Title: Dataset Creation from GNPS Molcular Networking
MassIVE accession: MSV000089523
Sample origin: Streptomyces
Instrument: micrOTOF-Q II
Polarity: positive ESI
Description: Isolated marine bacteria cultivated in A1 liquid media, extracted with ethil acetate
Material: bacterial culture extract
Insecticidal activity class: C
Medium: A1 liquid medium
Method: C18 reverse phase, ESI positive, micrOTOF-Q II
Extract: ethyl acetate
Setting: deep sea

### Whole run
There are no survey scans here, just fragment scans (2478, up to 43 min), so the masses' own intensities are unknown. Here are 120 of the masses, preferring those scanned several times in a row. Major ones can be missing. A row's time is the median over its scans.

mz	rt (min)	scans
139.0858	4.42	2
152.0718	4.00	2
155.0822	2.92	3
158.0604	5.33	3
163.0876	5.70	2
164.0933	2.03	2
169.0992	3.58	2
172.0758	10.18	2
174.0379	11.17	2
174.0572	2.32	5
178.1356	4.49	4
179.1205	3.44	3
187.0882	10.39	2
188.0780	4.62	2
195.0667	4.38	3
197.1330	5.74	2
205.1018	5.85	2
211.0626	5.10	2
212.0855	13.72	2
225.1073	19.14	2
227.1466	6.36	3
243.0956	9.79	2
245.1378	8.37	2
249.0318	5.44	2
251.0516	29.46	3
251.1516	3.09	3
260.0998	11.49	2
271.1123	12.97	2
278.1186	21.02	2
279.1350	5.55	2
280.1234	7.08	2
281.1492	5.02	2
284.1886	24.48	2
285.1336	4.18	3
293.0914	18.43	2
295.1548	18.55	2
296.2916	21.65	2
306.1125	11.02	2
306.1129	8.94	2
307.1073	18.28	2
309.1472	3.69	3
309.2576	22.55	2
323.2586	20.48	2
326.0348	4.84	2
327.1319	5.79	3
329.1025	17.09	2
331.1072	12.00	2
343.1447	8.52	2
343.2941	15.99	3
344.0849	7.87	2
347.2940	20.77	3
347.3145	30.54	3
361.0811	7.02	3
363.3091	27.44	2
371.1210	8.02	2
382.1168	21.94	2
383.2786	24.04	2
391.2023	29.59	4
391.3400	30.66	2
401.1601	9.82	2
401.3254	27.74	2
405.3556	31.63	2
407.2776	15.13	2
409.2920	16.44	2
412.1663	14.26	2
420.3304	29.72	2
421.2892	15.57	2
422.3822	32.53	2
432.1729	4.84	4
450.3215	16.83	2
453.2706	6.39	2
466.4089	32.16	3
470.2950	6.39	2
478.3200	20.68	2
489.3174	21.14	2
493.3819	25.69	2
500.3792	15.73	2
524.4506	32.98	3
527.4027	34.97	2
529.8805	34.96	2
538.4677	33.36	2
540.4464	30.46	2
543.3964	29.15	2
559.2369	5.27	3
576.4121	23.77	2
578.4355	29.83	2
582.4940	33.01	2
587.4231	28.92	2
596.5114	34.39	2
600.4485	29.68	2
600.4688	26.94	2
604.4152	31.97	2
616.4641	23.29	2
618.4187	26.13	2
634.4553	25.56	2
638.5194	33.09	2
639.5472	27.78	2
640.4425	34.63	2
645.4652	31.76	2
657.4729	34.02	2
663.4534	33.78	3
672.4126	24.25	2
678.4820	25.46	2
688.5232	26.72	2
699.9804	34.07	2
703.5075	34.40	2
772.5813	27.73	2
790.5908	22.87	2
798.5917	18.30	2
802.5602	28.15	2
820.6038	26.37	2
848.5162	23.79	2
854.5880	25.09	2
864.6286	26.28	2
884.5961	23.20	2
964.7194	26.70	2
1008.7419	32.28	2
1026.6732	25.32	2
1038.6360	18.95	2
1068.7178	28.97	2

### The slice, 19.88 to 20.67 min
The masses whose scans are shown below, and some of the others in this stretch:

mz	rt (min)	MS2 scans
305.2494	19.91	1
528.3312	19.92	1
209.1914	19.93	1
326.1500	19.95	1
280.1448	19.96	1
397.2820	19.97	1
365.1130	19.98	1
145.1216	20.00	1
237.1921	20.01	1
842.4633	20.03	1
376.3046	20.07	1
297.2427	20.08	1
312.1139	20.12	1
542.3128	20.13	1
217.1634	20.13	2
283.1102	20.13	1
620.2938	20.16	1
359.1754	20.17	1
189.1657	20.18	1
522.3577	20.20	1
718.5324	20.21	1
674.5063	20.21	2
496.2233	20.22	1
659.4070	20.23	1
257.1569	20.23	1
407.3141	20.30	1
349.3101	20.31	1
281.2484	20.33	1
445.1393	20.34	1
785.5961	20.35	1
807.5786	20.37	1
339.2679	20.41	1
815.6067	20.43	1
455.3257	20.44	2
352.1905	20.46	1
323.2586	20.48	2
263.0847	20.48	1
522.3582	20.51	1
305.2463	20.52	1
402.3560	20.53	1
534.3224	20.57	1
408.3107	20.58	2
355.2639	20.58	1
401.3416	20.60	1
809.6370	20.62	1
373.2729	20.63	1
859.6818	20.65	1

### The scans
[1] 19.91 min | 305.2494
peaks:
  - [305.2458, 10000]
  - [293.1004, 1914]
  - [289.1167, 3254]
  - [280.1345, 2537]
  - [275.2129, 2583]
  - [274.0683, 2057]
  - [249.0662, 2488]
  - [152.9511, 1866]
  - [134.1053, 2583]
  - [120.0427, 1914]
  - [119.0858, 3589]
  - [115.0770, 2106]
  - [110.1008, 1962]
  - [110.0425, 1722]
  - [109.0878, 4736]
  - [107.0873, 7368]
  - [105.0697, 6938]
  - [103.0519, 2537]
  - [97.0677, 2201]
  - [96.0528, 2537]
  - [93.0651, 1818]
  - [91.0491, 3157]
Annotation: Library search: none. No formula scored well. Low-mass fragments fit 119.0858 C9H11+, 105.0697 C8H9+.

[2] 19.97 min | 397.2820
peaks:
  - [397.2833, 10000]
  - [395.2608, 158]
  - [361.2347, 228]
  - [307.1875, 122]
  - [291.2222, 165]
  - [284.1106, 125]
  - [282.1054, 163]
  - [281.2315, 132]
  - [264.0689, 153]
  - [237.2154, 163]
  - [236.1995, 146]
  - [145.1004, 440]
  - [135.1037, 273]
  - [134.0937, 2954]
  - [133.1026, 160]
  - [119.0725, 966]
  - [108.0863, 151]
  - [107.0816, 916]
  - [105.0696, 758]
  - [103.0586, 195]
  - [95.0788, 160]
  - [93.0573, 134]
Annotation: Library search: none. No formula scored well. Low-mass fragments fit 145.1004 C11H13+, 105.0696 C8H9+.

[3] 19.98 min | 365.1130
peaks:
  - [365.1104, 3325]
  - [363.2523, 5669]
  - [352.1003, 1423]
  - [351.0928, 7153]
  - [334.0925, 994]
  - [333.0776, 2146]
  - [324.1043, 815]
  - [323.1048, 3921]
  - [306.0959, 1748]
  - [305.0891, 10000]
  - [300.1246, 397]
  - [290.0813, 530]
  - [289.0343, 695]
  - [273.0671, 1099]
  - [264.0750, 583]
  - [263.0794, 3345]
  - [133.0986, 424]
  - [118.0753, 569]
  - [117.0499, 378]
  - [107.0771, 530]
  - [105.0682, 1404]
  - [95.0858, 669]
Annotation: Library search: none. No formula scored well. Neutral losses: C2H4O2 to 305.0891. Low-mass fragments fit 95.0858 C7H11+.

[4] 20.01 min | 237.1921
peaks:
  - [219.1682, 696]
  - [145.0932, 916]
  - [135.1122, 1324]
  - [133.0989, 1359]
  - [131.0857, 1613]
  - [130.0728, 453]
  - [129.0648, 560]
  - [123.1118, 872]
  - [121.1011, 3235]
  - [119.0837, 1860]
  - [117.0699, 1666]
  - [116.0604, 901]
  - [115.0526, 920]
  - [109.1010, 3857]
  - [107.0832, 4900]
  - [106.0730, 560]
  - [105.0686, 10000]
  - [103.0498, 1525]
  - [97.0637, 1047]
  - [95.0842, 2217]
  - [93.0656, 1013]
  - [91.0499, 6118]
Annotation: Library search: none. No formula scored well.

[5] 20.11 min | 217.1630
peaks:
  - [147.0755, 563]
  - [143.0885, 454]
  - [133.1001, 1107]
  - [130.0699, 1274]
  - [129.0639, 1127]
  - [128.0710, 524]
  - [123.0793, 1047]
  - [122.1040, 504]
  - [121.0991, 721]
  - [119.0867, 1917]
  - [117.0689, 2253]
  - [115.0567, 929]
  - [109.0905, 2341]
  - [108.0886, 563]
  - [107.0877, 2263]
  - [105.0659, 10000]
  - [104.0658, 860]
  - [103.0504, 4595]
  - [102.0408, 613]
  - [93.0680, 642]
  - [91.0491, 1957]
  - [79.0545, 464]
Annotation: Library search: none. No formula scored well.

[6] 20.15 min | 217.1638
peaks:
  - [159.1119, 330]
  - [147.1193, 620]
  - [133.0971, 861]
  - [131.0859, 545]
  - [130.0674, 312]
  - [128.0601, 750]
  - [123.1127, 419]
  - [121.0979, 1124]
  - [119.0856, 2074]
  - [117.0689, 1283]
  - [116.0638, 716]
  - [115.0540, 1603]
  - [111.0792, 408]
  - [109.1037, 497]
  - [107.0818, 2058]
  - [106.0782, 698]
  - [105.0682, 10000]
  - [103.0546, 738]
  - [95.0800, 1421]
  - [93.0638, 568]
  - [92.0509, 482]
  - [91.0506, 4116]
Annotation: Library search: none. No formula scored well.

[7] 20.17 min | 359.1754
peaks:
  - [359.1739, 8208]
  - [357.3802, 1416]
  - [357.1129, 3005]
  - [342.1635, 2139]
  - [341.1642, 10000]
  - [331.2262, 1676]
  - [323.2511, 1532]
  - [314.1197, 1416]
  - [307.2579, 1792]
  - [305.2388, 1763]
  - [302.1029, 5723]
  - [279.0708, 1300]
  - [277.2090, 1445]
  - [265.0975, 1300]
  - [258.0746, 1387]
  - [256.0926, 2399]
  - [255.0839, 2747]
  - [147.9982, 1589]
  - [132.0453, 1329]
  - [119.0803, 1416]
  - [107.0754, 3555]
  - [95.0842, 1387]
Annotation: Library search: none. No formula scored well. Neutral losses: H2O to 341.1642. Low-mass fragments fit 119.0803 C4H11N2O2+.

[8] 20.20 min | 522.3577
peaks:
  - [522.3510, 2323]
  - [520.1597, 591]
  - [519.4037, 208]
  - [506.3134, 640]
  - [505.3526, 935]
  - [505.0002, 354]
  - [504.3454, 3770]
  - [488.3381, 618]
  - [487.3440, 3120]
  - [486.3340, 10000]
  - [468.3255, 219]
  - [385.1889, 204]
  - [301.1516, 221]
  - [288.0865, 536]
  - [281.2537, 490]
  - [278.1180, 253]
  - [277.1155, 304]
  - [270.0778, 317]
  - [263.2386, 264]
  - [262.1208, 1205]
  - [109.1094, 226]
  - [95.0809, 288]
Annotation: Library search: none. No formula scored well. Neutral losses: H2O to 504.3454, 2 H2O to 486.3340.

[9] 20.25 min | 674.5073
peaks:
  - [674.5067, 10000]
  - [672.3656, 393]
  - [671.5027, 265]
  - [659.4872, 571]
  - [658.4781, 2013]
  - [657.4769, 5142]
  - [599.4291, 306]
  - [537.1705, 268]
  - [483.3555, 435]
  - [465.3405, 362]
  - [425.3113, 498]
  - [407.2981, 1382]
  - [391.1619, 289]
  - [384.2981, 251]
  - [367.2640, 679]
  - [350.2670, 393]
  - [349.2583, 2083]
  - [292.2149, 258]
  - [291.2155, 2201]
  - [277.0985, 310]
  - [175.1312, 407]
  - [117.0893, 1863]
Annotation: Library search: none. Tentative formulas, best first: C39H68N3O6+ 0.48. Neutral losses: NH3 to 657.4769.

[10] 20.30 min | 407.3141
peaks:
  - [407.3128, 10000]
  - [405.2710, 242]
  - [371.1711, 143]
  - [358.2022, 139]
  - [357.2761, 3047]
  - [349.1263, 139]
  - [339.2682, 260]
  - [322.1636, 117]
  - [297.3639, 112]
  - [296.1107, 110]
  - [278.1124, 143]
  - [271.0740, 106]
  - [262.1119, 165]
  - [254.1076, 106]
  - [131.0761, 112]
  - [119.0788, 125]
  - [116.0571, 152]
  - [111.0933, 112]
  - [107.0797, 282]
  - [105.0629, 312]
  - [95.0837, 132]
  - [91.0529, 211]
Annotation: Best ion formula, uncertain: C25H43O4+.
Assigned peaks: 407.3128 = C25H43O4+ (precursor) | 357.2761 = C24H37O2+ | 339.2682 = C24H35O+ | 91.0529 = C7H7+
Candidates for C25H42O4 [M+H]+, with the chance of each: COC1CC2CC(O)CCC2(C)C2CCC3(C)C(C(C)CCC(=O)O)CCC3C12 (0.20) | COC1CCC2(C)C(C1)CC(O)C1C2CCC2(C)C(C(C)CCC(=O)O)CCC12 (0.12) | COC1CCC2(C)C(CCC3C2CC(O)C2(C)C(C(C)CCC(=O)O)CCC32)C1 (0.09) | something else (0.59)

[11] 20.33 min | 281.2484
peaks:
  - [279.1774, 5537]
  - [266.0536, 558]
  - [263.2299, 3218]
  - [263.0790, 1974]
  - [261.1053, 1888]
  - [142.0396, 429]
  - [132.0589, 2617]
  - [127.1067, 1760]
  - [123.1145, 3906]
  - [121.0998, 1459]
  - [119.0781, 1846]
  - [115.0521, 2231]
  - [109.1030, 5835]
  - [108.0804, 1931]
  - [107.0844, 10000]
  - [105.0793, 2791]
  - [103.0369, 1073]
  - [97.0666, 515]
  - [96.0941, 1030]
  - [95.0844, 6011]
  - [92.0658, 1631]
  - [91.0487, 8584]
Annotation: Best ion formula, uncertain: C18H33O2+. Some main peaks are unassigned, so the spectrum may be mixed.

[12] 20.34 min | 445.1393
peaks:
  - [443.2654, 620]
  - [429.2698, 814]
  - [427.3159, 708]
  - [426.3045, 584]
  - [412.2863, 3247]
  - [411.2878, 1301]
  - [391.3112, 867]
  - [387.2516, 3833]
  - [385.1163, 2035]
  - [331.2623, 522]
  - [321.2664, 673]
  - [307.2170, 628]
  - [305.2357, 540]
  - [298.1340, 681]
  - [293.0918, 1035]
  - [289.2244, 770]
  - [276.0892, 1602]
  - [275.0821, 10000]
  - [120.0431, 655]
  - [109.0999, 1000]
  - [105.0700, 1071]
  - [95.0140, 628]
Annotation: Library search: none. No formula scored well. Neutral losses: C2H4O2 to 385.1163. Low-mass fragments fit 105.0700 C8H9+.

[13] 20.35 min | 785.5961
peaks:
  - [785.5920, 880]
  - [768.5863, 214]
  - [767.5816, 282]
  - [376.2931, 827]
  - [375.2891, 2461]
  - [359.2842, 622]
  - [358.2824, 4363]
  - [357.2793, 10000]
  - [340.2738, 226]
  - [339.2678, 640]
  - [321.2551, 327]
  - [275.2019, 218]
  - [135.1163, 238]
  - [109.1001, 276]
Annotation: Ion formula C48H81O8+; adduct and structure open. Likely class: Steroids and steroid derivatives.
Assigned peaks: 785.5920 = C48H81O8+ (precursor) | 375.2891 = C24H39O3+ | 357.2793 = C24H37O2+ | 339.2678 = C24H35O+

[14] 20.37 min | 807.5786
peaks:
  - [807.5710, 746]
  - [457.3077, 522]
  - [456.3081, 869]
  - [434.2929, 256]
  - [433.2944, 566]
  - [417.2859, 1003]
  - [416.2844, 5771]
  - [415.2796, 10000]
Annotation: Ion formula C48H80NaO8+; adduct and structure open.
Assigned peaks: 807.5710 = C48H80NaO8+ (precursor) | 457.3077 = C30H42NaO2+ | 433.2944 = C26H41O5+
Candidates for C24H40O4 [2M+Na]+, with the chance of each: ChenoDeoxyCholic acid, CC(CCC(=O)O)C1CCC2C3C(O)CC4CC(O)CCC4(C)C3CCC12C (0.19) | Hyodeoxycholic acid, CC(CCC(=O)O)C1CCC2C3CC(O)C4CC(O)CCC4(C)C3CCC12C (0.08) | CC(CCC(=O)O)C1CCC2C3CCC4CC(O)CCC4(C)C3C(O)CC12C (0.06) | 1beta,3alpha-Dihydroxy-5beta-cholan-24-oic Acid, CC(CCC(=O)O)C1CCC2C3CCC4CC(O)CC(O)C4(C)C3CCC12C (0.04) | something else (0.63)

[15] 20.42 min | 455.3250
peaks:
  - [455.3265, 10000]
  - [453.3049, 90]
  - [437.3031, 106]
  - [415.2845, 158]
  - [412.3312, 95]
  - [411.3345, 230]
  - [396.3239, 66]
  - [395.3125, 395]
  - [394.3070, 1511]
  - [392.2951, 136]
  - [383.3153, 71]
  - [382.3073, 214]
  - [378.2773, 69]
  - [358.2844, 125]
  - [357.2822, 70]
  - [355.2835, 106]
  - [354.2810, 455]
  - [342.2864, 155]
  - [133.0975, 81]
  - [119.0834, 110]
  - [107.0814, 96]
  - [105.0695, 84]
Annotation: Best ion formula, uncertain: C28H43N2O3+.
Assigned peaks: 455.3265 = C28H43N2O3+ (precursor) | 411.3345 = C27H43N2O+ (loss of CO2) | 396.3239 = C27H42NO+ (loss of CHNO2) | 394.3070 = C27H40NO+ (loss of CH3NO2) | 392.2951 = C27H38NO+ (loss of CH5NO2) | 382.3073 = C26H40NO+ (loss of C2H3NO2) | 378.2773 = C26H36NO+ (loss of C2H7NO2) | 133.0975 = C5H13N2O2+ | 107.0814 = C3H11N2O2+ | 105.0695 = C8H9+

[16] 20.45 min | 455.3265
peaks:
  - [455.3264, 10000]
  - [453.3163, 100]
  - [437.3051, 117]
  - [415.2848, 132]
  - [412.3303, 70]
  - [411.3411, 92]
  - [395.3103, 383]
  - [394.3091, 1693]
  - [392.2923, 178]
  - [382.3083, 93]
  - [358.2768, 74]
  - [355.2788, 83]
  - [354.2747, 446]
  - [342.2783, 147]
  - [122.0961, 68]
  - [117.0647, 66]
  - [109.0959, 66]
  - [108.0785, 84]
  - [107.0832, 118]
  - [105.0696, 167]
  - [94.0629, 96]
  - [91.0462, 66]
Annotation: Best ion formula, uncertain: C28H43N2O3+.
Assigned peaks: 455.3264 = C28H43N2O3+ (precursor) | 394.3091 = C27H40NO+ (loss of CH3NO2) | 392.2923 = C27H38NO+ (loss of CH5NO2) | 382.3083 = C26H40NO+ (loss of C2H3NO2) | 342.2783 = C23H36NO+ (loss of C5H7NO2) | 105.0696 = C8H9+

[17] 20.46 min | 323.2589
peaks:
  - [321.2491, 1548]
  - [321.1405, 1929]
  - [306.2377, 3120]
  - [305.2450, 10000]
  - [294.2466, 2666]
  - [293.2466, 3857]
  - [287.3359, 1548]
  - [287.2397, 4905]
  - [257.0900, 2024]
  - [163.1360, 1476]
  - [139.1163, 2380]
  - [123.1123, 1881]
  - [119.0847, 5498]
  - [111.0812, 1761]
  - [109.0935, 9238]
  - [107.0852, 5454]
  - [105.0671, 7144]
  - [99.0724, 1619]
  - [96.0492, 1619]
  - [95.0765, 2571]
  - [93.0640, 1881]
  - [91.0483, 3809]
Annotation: Best ion formula, uncertain: C20H35O3+. Some main peaks are unassigned, so the spectrum may be mixed.

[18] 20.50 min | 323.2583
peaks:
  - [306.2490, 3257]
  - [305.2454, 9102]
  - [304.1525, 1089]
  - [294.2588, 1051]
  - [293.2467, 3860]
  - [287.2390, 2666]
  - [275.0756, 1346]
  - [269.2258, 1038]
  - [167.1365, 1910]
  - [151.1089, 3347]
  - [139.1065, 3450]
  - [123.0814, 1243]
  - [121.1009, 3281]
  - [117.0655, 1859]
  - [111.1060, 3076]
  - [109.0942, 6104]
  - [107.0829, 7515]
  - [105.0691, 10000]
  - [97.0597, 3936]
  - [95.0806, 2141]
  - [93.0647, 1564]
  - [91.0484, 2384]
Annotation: Ion formula C20H35O3+; adduct and structure open. Some main peaks are unassigned, so the spectrum may be mixed.

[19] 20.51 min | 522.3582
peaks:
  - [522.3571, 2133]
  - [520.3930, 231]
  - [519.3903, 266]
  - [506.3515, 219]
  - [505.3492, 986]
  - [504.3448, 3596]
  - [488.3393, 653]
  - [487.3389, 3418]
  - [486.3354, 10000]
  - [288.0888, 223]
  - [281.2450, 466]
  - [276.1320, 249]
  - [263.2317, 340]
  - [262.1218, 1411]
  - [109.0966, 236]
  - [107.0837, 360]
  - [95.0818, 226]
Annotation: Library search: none. No formula scored well. Neutral losses: H2O to 504.3448, 2 H2O to 486.3354.

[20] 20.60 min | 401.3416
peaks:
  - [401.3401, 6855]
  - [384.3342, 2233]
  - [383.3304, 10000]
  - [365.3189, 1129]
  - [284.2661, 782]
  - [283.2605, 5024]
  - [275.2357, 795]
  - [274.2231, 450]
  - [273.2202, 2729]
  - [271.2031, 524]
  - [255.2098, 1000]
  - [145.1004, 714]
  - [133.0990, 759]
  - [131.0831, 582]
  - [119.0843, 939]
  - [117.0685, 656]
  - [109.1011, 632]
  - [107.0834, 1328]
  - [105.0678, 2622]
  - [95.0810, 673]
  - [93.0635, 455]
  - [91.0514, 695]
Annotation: Ion formula C27H45O2+; adduct and structure open.
Assigned peaks: 401.3401 = C27H45O2+ (precursor) | 383.3304 = C27H43O+ (loss of H2O) | 365.3189 = C27H41+ (loss of 2 H2O) | 283.2605 = C18H35O2+ (loss of C9H10) | 275.2357 = C19H31O+ (loss of C8H14O) | 273.2202 = C19H29O+ (loss of C8H16O) | 271.2031 = C19H27O+ (loss of C8H18O) | 255.2098 = C19H27+ (loss of C8H18O2) | 145.1004 = C11H13+ | 119.0843 = C9H11+ | 117.0685 = C9H9+ | 109.1011 = C8H13+

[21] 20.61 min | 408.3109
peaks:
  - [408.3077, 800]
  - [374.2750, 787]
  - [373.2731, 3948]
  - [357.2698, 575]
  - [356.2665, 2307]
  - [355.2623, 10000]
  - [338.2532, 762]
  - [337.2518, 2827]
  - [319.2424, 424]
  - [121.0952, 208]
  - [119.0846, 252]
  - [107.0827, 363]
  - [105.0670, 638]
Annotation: C24H42NO4+; most likely C24H38O4 as [M+NH4]+. No structure assigned.
Assigned peaks: 408.3077 = C24H42NO4+ (precursor) | 373.2731 = C24H37O3+ (loss of H2O + NH3) | 355.2623 = C24H35O2+ (loss of 2 H2O + NH3) | 337.2518 = C24H33O+ | 319.2424 = C24H31+

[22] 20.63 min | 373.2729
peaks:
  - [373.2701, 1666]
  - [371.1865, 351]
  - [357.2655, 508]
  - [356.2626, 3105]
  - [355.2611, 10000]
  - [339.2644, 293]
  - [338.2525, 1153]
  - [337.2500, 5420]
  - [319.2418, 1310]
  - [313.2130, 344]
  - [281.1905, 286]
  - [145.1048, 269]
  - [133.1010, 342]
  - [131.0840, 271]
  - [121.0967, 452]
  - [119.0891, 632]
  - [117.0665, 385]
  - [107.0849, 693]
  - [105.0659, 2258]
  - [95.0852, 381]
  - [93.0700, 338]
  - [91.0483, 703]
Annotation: C24H37O3+; most likely C24H36O3 as [M+H]+. No structure assigned.
Assigned peaks: 373.2701 = C24H37O3+ (precursor) | 355.2611 = C24H35O2+ (loss of H2O) | 337.2500 = C24H33O+ (loss of 2 H2O) | 319.2418 = C24H31+ (loss of 3 H2O) | 107.0849 = C8H11+

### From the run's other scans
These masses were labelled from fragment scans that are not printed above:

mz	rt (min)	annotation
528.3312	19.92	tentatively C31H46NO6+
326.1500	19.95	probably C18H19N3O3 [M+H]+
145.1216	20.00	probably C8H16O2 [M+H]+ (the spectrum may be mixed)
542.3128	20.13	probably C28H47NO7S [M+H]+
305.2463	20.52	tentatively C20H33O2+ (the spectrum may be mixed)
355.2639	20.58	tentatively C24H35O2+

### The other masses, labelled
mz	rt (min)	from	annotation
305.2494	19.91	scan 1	unknown
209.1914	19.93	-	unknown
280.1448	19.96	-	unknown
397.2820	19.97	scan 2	unknown
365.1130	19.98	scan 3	unknown
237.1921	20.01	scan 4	unknown
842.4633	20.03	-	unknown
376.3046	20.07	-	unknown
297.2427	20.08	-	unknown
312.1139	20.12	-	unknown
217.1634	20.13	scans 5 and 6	unknown
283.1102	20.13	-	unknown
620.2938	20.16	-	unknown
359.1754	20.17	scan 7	unknown
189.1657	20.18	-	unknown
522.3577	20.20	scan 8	unknown
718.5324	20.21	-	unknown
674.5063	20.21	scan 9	unknown
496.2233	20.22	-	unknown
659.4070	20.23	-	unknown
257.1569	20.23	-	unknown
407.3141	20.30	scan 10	tentatively C25H43O4+
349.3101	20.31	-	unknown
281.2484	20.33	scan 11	tentatively C18H33O2+ (the spectrum may be mixed)
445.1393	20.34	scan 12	unknown
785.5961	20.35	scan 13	C48H81O8+
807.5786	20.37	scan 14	C48H80NaO8+
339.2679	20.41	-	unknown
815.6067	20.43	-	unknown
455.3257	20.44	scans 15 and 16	tentatively C28H43N2O3+
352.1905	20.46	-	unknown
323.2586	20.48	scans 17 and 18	tentatively C20H35O3+ (the spectrum may be mixed)
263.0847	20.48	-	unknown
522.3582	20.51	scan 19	unknown
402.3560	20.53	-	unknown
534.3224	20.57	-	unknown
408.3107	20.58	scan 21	probably C24H38O4 [M+NH4]+
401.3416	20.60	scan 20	C27H45O2+
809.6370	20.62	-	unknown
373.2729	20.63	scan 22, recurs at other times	probably C24H36O3 [M+H]+ (perhaps background, or a peak's tail)
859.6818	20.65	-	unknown